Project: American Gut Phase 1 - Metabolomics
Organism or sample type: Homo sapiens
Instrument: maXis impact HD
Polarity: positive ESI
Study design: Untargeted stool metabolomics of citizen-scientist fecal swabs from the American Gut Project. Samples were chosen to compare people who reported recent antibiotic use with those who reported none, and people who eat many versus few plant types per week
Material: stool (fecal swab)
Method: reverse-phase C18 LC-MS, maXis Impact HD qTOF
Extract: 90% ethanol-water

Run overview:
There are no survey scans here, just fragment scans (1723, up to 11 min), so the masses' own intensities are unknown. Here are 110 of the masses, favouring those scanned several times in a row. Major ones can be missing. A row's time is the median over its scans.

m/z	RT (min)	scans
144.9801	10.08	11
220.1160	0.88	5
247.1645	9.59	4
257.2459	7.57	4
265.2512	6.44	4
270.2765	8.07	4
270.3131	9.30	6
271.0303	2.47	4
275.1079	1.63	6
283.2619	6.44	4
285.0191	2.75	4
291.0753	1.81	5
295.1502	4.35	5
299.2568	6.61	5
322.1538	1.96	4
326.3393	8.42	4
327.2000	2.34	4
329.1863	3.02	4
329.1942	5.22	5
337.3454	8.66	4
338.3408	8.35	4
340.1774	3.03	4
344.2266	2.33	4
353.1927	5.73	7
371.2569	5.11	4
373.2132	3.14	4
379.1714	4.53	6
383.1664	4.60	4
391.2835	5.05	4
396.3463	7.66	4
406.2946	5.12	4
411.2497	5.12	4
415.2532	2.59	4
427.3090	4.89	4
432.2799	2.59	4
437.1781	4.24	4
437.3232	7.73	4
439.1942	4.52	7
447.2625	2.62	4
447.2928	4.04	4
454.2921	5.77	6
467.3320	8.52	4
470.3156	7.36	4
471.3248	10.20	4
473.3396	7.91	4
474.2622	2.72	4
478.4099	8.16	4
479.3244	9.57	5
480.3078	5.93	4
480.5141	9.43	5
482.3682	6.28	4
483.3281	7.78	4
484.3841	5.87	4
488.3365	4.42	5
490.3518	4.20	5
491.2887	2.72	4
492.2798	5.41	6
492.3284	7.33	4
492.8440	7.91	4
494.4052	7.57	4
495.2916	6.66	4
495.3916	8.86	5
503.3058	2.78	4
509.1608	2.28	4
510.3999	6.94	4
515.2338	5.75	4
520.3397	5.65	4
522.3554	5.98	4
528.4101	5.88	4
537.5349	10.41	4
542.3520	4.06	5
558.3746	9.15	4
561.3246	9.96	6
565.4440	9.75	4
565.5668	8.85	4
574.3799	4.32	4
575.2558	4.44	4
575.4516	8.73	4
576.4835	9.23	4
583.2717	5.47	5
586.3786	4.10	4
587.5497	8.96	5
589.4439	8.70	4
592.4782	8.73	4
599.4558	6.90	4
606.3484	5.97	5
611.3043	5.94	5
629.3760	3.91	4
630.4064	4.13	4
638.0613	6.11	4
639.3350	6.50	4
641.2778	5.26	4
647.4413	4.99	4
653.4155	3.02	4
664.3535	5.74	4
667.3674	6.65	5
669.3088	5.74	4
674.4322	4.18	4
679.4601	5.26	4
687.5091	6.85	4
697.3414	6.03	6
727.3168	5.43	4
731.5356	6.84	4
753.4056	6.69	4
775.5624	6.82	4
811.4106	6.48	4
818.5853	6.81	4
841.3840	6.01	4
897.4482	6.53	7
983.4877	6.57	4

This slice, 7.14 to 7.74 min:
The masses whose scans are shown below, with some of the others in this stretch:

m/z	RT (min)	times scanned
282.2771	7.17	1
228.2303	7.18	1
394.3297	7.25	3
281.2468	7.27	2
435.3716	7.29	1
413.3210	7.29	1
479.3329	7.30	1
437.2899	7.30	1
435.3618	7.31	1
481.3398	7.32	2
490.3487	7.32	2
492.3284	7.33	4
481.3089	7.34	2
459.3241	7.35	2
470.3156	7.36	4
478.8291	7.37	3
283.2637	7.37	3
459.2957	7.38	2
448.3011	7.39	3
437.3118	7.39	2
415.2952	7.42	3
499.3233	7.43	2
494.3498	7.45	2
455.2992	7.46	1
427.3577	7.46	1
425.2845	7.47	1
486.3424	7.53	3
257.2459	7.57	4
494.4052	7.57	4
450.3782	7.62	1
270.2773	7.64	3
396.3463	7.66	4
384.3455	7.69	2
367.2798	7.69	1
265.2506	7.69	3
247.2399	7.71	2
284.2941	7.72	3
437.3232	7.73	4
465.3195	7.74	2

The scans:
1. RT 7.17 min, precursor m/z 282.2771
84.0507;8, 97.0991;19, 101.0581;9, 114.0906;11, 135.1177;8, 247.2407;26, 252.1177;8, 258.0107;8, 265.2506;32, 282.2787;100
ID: The ion is C18H36NO+. This scan alone may not settle the call.

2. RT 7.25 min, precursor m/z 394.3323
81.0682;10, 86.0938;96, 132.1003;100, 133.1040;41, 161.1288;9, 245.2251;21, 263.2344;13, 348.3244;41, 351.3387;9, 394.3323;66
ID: The ion is C24H44NO3+. This scan alone may not settle the call. Some main peaks are unassigned, so the spectrum may be mixed.

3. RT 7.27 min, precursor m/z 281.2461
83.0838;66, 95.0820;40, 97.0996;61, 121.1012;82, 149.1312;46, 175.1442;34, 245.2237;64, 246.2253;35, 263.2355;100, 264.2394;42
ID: The ion is C18H33O2+. This scan alone may not settle the call. Some main peaks are unassigned, so the spectrum may be mixed.

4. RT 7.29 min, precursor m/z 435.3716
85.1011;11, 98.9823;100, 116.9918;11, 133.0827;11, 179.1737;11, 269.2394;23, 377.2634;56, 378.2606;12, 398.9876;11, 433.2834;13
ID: Small ions: 85.1011 C6H13+.

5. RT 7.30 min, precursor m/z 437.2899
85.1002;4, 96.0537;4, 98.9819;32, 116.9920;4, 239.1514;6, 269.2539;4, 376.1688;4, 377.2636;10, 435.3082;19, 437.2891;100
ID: Ion formula probably C23H42NaO6+. This scan alone may not settle the call.

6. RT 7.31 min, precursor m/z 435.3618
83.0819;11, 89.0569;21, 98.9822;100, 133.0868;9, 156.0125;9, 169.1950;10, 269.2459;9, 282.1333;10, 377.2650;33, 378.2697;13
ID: Ion formula probably C24H52O4P+. This scan alone may not settle the call. Some main peaks are unassigned, so the spectrum may be mixed.

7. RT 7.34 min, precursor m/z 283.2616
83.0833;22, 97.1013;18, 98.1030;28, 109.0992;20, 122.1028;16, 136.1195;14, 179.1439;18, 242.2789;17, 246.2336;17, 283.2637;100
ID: The ion is C18H35O2+. This scan alone may not settle the call. Some main peaks are unassigned, so the spectrum may be mixed.

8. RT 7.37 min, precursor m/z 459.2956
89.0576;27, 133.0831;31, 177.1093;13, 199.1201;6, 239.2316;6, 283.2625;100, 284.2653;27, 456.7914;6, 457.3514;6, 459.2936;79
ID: Neutral losses: C6H8O6 to 283.2625.

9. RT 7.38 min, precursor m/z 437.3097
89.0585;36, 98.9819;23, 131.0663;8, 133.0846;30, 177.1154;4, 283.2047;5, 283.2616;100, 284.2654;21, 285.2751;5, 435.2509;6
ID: Ion formula probably C22H45O8+. This scan alone may not settle the call.

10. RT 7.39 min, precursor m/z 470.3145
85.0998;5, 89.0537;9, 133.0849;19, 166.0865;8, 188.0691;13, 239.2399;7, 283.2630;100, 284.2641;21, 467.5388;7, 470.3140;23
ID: Ion formula probably C25H44NO7+. This scan alone may not settle the call.

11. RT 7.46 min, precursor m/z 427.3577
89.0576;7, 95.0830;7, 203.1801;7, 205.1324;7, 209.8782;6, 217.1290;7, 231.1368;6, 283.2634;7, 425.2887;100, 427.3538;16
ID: The ion is C29H47O2+. This scan alone may not settle the call. Some main peaks are unassigned, so the spectrum may be mixed.

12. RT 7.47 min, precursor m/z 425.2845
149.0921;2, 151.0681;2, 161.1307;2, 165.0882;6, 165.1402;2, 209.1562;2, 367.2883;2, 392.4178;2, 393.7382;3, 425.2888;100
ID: Ion formula probably C22H42NaO6+. This scan alone may not settle the call.

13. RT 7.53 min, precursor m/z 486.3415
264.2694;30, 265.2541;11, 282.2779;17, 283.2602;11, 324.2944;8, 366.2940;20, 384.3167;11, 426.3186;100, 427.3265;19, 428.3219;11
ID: Tentatively [(2S,3S,4R)-2-acetamido-3,4-diacetyloxyoctadecyl] acetate, CCCCCCCCCCCCCCC(OC(C)=O)C(OC(C)=O)C(COC(C)=O)NC(C)=O or a related isomer (C26H47NO7, [M+H]+). Class: Carboxylic acids and derivatives.

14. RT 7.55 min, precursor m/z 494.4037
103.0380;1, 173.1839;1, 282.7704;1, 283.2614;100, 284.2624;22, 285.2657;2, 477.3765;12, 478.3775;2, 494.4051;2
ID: The ion is C26H56NO7+. Some main peaks are unassigned, so the spectrum may be mixed.

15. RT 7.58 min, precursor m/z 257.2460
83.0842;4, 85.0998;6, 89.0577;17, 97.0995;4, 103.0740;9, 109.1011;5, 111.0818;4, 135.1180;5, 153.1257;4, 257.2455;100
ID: Ion formula probably C16H33O2+.

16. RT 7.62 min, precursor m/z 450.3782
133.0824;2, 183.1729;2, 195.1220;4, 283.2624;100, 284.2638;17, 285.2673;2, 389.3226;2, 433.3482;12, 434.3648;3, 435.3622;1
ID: The ion is C24H52NO6+. Some main peaks are unassigned, so the spectrum may be mixed.

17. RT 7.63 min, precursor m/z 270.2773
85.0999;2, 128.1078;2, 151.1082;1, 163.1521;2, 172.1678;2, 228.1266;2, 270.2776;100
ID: Ion formula probably C17H36NO+. This scan alone may not settle the call.

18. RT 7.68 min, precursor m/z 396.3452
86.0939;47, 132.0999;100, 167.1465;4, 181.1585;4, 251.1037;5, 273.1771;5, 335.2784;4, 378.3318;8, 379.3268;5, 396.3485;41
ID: The ion is C24H46NO3+. This scan alone may not settle the call. Some main peaks are unassigned, so the spectrum may be mixed.

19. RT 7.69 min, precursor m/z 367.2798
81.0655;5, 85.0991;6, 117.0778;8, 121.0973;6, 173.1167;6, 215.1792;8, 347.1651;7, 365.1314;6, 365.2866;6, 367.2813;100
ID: Ion formula probably C20H40NaO4+. This scan alone may not settle the call.

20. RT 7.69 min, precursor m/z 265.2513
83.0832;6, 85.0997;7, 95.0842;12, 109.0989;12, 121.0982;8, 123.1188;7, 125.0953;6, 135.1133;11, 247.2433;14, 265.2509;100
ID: Ion formula probably C18H33O+.

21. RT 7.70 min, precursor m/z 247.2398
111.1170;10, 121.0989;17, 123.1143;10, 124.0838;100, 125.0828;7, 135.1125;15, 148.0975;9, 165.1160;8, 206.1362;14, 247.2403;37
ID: Small ions: 111.1170 C8H15+.

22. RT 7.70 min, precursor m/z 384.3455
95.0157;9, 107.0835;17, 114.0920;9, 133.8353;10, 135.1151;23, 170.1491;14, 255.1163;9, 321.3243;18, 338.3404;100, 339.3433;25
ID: Ion formula probably C23H46NO3+.

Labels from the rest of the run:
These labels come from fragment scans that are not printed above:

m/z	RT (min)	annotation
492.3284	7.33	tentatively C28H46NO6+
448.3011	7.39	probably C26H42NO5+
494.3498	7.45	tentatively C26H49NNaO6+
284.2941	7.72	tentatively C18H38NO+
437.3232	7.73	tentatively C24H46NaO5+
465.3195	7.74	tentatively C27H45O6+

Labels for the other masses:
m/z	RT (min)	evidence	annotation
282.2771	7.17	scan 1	probably C18H36NO+
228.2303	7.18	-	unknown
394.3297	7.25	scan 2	probably C24H44NO3+ (the spectrum may be mixed)
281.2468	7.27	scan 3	probably C18H33O2+ (the spectrum may be mixed)
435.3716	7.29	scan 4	unknown
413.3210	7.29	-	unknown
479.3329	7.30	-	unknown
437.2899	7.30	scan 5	tentatively C23H42NaO6+
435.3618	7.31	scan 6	tentatively C24H52O4P+ (the spectrum may be mixed)
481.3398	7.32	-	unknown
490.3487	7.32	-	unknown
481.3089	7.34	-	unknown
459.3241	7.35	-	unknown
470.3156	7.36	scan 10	tentatively C25H44NO7+
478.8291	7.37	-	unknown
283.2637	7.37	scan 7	probably C18H35O2+ (the spectrum may be mixed)
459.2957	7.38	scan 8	unknown
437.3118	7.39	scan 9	tentatively C22H45O8+
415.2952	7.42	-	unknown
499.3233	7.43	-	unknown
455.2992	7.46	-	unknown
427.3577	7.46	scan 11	probably C29H47O2+ (the spectrum may be mixed)
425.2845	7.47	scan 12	tentatively C22H42NaO6+
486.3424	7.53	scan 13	tentatively [(2S,3S,4R)-2-acetamido-3,4-diacetyloxyoctadecyl] acetate or an isomer, C26H47NO7 [M+H]+
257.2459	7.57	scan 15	tentatively C16H33O2+
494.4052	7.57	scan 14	probably C26H56NO7+ (the spectrum may be mixed)
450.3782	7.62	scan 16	probably C24H52NO6+ (the spectrum may be mixed)
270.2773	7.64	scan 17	tentatively C17H36NO+
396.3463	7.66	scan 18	probably C24H46NO3+ (the spectrum may be mixed)
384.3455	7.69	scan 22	tentatively C23H46NO3+
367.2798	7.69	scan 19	tentatively C20H40NaO4+
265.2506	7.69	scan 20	tentatively C18H33O+
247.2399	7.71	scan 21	unknown